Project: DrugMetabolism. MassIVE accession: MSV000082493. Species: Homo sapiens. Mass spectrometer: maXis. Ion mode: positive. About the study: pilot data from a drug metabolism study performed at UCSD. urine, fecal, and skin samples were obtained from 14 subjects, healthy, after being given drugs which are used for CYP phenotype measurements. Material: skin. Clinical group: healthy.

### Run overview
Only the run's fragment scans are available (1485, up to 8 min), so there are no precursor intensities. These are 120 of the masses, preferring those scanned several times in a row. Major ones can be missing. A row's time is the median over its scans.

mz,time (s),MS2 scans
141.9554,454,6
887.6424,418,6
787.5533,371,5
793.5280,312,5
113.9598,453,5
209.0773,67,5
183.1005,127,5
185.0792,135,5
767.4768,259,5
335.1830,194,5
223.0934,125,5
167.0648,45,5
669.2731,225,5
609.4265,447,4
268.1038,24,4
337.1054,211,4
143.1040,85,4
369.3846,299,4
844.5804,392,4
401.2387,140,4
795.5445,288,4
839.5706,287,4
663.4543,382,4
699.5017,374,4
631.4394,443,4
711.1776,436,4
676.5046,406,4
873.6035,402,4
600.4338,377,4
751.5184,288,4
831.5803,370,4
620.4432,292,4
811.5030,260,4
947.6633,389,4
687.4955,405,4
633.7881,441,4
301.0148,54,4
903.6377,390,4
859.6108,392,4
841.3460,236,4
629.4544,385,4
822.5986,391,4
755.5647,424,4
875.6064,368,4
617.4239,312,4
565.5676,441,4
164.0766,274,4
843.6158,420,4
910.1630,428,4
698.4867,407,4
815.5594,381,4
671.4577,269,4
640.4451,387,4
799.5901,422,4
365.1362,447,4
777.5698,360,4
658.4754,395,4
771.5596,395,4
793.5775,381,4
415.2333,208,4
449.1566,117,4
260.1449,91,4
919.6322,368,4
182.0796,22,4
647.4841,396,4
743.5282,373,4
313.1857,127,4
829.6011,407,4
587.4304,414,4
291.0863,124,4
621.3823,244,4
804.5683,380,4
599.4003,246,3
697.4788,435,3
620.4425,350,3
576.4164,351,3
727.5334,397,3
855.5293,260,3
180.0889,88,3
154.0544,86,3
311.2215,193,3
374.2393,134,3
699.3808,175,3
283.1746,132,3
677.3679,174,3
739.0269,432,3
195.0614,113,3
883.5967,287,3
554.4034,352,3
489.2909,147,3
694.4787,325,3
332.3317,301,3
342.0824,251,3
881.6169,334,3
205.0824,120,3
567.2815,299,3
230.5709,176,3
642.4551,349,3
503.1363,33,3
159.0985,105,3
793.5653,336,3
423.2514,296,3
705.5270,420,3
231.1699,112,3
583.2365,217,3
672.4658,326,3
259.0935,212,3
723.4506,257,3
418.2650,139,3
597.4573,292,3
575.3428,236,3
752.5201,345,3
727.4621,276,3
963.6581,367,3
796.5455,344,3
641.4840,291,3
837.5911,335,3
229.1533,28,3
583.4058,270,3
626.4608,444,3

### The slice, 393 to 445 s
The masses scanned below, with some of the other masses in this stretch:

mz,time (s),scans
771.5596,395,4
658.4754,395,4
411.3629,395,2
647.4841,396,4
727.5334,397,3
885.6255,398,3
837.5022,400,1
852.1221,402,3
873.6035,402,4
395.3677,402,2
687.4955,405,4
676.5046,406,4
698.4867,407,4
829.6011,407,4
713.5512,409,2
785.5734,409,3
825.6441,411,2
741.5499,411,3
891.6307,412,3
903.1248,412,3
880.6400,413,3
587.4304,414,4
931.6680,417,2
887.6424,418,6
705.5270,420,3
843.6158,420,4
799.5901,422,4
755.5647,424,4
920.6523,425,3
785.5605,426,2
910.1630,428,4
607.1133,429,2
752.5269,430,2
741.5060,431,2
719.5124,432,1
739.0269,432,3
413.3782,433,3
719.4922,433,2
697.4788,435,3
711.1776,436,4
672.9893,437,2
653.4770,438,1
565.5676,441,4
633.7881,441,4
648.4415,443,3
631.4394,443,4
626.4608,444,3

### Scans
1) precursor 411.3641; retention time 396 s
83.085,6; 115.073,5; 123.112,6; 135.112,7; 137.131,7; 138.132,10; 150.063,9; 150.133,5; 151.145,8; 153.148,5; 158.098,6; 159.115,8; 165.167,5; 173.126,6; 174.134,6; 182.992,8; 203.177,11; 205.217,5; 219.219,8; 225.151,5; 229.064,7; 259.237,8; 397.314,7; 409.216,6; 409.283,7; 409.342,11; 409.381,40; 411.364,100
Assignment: Best ion formula, uncertain: C29H47O+. This scan alone may not settle the call.

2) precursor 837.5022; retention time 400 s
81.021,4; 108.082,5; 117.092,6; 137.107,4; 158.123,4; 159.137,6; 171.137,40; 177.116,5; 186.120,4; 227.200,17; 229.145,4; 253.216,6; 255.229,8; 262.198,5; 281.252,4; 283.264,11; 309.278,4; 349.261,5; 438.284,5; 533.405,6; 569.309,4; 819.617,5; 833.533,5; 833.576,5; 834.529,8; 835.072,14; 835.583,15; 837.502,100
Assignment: Small ions: 137.107 C8H13N2+, 108.082 C7H10N+.

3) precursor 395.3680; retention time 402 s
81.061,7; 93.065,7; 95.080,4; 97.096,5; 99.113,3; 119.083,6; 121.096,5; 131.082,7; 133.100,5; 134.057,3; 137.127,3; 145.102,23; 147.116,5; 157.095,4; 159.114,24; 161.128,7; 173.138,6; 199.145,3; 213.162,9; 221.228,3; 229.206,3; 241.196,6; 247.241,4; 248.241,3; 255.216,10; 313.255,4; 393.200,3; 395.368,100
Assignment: Best ion formula, uncertain: C29H47+. This scan alone may not settle the call.

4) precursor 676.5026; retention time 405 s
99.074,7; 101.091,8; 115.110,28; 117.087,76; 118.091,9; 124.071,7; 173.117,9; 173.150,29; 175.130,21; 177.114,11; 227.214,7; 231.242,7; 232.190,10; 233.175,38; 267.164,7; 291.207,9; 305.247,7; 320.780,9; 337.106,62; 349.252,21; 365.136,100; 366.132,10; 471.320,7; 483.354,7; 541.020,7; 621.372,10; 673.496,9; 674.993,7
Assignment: Unassigned.

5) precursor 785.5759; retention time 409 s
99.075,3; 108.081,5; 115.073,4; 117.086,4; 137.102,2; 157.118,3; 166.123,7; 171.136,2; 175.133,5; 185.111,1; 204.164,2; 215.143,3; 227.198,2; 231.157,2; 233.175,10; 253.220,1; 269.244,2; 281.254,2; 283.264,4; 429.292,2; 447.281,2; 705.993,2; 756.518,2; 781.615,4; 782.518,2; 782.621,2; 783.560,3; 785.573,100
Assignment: Best ion formula, uncertain: C43H82N2O8P+. This ion alone may not settle the call. Estimated probability 0.54.
Fragment ions:
- m/z 108.081 C7H10N+
- m/z 166.123 C10H16NO+
- m/z 171.136 C10H19O2+
- m/z 175.133 C9H19O3+
- m/z 215.143 C15H19O+
- m/z 227.198 C14H27O2+
- m/z 231.157 C12H23O4+
- m/z 269.244 C17H33O2+
- m/z 283.264 C18H35O2+
- m/z 785.573 precursor

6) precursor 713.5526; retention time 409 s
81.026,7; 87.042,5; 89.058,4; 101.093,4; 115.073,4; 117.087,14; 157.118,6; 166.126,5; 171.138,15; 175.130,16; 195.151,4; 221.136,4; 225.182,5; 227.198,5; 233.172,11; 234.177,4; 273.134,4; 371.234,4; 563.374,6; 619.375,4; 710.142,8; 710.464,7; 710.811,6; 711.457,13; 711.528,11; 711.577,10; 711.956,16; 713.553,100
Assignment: Small ions: 89.058 C4H9O2+, 87.042 C4H7O2+. Often a marker: 89.058 (polyethylene glycol unit); isomers are possible.

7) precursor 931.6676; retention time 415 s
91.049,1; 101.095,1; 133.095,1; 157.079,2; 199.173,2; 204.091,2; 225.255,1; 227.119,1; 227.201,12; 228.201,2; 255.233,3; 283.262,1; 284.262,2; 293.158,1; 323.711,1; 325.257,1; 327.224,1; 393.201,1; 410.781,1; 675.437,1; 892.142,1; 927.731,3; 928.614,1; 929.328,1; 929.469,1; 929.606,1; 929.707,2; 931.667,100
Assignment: Small ions: 133.095 C5H13N2O2+.

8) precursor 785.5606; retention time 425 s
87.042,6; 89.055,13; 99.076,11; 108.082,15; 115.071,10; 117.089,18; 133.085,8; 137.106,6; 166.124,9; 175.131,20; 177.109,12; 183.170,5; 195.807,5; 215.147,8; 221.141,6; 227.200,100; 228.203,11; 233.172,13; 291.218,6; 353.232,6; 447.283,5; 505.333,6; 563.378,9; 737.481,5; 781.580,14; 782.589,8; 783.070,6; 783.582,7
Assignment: Small ions: 166.124 C10H16NO+, 108.082 C7H10N+, 87.042 C4H7O2+.

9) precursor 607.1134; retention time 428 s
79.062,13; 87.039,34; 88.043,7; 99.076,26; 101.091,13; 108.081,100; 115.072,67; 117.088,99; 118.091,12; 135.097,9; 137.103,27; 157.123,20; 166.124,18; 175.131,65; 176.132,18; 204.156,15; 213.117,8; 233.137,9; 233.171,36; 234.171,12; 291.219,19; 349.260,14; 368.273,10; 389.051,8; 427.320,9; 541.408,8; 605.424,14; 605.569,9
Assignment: Small ions: 157.123 C9H17O2+, 108.081 C7H10N+.

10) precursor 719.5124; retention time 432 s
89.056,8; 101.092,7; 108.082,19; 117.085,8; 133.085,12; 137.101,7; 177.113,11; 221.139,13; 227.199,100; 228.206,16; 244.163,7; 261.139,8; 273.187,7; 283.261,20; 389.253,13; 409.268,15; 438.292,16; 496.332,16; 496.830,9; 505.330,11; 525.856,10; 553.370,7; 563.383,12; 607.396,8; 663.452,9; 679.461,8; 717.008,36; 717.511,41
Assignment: Small ions: 108.082 C7H10N+.

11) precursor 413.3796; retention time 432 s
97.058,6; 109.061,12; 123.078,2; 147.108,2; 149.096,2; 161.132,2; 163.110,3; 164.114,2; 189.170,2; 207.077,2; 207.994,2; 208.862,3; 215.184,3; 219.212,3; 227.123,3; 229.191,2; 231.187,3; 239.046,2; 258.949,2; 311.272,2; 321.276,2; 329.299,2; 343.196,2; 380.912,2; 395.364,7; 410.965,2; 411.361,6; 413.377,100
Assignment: Best ion formula, uncertain: C29H49O+. This scan alone may not settle the call.

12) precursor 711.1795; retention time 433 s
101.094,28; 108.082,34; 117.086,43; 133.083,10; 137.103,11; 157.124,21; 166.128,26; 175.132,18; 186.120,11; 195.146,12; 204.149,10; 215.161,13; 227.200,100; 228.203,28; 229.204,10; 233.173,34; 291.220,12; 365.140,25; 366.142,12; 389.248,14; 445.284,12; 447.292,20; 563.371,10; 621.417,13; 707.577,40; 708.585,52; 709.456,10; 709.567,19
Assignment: Small ions: 108.082 C7H10N+.

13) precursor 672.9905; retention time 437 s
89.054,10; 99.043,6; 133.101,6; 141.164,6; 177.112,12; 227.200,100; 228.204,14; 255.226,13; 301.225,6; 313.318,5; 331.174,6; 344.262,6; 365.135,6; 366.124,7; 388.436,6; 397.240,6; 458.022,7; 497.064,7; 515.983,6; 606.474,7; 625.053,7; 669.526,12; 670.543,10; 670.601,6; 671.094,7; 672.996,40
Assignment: Small ions: 141.164 C10H21+, 133.101 C10H13+.

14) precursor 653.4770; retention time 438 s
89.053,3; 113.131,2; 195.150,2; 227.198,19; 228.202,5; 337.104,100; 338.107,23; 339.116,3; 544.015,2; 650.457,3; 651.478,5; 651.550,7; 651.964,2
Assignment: Candidate ion formulas, none certain: C41H65O6+ 0.32.

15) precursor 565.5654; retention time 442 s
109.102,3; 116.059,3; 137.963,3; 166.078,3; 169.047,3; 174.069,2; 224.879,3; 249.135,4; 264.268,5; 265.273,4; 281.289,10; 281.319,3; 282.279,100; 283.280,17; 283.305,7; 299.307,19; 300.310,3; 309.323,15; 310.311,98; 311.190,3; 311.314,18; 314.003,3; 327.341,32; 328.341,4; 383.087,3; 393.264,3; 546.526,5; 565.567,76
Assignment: [M+H]+ of C36H72N2O2; probably N-[2-(hexadecanoylamino)ethyl]octadecanamide, CCCCCCCCCCCCCCCCCC(=O)NCCNC(=O)CCCCCCCCCCCCCCC or a near isomer. Estimated probability 0.71.
Fragment ions:
- m/z 264.268 C18H34N+
- m/z 282.279 C18H36NO+
- m/z 299.307 C18H39N2O+
- m/z 309.323 C20H41N2+
- m/z 310.311 C20H40NO+
- m/z 565.567 precursor

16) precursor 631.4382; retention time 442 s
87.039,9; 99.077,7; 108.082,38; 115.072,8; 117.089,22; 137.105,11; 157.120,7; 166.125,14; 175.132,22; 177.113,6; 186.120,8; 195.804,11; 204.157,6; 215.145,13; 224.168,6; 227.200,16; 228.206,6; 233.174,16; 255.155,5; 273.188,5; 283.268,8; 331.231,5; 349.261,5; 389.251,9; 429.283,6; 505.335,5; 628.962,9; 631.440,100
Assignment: Small ions: 108.082 C7H10N+.

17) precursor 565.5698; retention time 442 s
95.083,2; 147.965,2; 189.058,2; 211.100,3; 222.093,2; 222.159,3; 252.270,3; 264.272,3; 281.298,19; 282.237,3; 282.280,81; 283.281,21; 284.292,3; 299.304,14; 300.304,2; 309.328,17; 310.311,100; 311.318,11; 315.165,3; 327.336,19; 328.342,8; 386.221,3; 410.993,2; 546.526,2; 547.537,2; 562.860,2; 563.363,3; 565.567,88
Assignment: [M+H]+ of C36H72N2O2; a weak lead is N-[2-(hexadecanoylamino)ethyl]octadecanamide, CCCCCCCCCCCCCCCCCC(=O)NCCNC(=O)CCCCCCCCCCCCCCC or something close to it. This scan alone may not settle the call. Estimated probability 0.69.
Fragment ions:
- m/z 282.280 C18H36NO+
- m/z 299.304 C18H39N2O+
- m/z 309.328 C20H41N2+
- m/z 310.311 C20H40NO+
- m/z 327.336 C20H43N2O+
- m/z 565.567 precursor

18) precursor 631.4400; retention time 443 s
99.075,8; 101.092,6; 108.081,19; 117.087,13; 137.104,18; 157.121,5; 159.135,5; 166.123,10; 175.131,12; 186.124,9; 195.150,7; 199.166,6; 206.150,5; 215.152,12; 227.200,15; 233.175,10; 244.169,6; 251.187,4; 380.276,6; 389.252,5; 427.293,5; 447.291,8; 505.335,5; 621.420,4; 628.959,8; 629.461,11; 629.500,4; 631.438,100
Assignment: Small ions: 166.123 C10H16NO+, 108.081 C7H10N+.

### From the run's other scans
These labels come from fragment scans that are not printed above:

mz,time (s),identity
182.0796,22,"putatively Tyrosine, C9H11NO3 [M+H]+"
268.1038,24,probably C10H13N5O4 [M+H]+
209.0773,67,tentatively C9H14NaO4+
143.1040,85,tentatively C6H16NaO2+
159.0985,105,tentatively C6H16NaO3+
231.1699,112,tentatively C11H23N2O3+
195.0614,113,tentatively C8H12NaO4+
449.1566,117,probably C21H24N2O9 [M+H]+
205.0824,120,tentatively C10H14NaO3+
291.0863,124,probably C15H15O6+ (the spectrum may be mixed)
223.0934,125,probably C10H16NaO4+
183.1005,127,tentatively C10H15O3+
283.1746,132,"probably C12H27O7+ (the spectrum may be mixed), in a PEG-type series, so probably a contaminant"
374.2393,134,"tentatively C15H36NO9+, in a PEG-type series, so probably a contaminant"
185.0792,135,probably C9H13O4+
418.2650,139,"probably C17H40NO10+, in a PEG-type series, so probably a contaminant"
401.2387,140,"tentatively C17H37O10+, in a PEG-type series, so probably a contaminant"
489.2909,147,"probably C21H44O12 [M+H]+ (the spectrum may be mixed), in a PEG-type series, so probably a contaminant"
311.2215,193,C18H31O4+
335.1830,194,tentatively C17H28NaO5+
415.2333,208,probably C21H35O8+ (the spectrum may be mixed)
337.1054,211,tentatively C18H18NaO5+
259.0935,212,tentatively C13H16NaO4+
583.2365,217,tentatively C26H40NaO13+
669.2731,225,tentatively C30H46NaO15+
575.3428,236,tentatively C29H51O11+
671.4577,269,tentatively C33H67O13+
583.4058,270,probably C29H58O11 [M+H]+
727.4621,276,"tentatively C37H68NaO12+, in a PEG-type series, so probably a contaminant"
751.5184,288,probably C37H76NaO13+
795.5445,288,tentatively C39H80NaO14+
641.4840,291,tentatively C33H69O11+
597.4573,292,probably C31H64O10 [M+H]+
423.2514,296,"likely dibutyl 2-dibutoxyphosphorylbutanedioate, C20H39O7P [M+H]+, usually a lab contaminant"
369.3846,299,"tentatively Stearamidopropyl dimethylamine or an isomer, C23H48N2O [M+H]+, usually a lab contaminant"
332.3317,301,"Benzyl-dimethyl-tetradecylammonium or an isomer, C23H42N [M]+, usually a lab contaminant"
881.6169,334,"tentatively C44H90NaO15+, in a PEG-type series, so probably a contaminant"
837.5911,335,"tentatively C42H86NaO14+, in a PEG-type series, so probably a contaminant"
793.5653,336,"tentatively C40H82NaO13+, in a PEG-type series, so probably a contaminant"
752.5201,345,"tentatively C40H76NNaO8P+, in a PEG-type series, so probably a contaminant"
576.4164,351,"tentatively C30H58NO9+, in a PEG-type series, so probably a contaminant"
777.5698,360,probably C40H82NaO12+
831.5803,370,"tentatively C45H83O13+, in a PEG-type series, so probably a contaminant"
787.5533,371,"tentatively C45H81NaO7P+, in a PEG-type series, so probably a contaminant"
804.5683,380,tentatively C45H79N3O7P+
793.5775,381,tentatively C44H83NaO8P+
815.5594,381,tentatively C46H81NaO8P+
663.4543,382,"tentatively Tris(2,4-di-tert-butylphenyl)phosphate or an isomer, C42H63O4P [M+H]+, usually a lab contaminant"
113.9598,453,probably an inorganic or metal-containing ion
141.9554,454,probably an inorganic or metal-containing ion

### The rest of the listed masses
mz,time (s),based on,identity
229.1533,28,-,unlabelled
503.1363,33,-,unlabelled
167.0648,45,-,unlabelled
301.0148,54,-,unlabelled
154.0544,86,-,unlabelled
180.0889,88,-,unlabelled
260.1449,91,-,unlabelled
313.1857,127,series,"probably an ethoxylated polymer, in a series 44.026 Da apart in neutral mass"
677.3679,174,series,"probably an ethoxylated polymer, in a series 44.026 Da apart in neutral mass"
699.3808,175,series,"probably an ethoxylated polymer, in a series 44.026 Da apart in neutral mass"
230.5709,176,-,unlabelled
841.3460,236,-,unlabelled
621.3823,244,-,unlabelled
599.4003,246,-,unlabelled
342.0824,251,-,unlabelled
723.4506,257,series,"probably an ethoxylated polymer, in a series 44.026 Da apart in neutral mass"
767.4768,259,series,"probably an ethoxylated polymer, in a series 44.026 Da apart in neutral mass"
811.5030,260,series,"probably an ethoxylated polymer, in a series 44.026 Da apart in neutral mass"
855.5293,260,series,"probably an ethoxylated polymer, in a series 44.026 Da apart in neutral mass"
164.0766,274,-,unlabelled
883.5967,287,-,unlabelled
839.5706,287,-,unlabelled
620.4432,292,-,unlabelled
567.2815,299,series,"probably an ethoxylated polymer, in a series 44.026 Da apart in neutral mass"
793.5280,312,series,"probably an ethoxylated polymer, in a series 44.026 Da apart in neutral mass"
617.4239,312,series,"probably an ethoxylated polymer, in a series 44.026 Da apart in neutral mass"
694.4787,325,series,"probably an ethoxylated polymer, in a series 44.026 Da apart in neutral mass"
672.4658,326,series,"probably an ethoxylated polymer, in a series 44.026 Da apart in neutral mass"
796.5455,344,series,"probably an ethoxylated polymer, in a series 44.026 Da apart in neutral mass"
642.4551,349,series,"probably an ethoxylated polymer, in a series 44.026 Da apart in neutral mass"
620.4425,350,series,"probably an ethoxylated polymer, in a series 44.026 Da apart in neutral mass"
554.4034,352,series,"probably an ethoxylated polymer, in a series 44.026 Da apart in neutral mass"
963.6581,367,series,"probably an ethoxylated polymer, in a series 44.026 Da apart in neutral mass"
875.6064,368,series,"probably an ethoxylated polymer, in a series 44.026 Da apart in neutral mass"
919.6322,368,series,"probably an ethoxylated polymer, in a series 44.026 Da apart in neutral mass"
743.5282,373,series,"probably an ethoxylated polymer, in a series 44.026 Da apart in neutral mass"
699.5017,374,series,"probably an ethoxylated polymer, in a series 44.026 Da apart in neutral mass"
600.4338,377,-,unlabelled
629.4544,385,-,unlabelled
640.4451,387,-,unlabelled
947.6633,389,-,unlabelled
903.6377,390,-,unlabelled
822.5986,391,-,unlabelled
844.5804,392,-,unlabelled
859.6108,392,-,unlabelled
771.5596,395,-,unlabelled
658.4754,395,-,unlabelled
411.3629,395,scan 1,tentatively C29H47O+
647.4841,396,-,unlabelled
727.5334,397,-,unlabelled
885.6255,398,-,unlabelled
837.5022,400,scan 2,unlabelled
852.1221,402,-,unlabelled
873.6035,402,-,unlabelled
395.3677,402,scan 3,tentatively C29H47+
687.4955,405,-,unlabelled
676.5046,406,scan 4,unlabelled
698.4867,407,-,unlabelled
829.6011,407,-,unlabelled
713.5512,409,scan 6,unlabelled
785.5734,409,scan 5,tentatively C43H82N2O8P+
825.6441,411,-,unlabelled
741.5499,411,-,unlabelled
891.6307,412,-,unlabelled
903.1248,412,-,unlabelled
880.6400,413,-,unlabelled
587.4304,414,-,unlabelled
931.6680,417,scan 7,unlabelled
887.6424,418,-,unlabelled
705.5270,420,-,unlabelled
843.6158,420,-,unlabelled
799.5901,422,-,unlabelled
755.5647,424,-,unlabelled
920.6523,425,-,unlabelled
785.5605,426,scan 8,unlabelled
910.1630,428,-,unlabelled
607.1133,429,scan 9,unlabelled
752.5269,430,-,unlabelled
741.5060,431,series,"probably an ethoxylated polymer, in a series 44.026 Da apart in neutral mass"
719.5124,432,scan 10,unlabelled
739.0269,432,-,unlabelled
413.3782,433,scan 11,tentatively C29H49O+
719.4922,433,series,"probably an ethoxylated polymer, in a series 44.026 Da apart in neutral mass"
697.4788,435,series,"probably an ethoxylated polymer, in a series 44.026 Da apart in neutral mass"
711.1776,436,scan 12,unlabelled
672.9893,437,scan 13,unlabelled
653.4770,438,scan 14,unlabelled
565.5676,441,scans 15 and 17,"likely N-[2-(hexadecanoylamino)ethyl]octadecanamide or an isomer, C36H72N2O2 [M+H]+, usually a lab contaminant"
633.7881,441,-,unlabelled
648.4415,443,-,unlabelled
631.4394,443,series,"probably an ethoxylated polymer, in a series 44.026 Da apart in neutral mass"
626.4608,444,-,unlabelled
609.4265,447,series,"probably an ethoxylated polymer, in a series 44.026 Da apart in neutral mass"
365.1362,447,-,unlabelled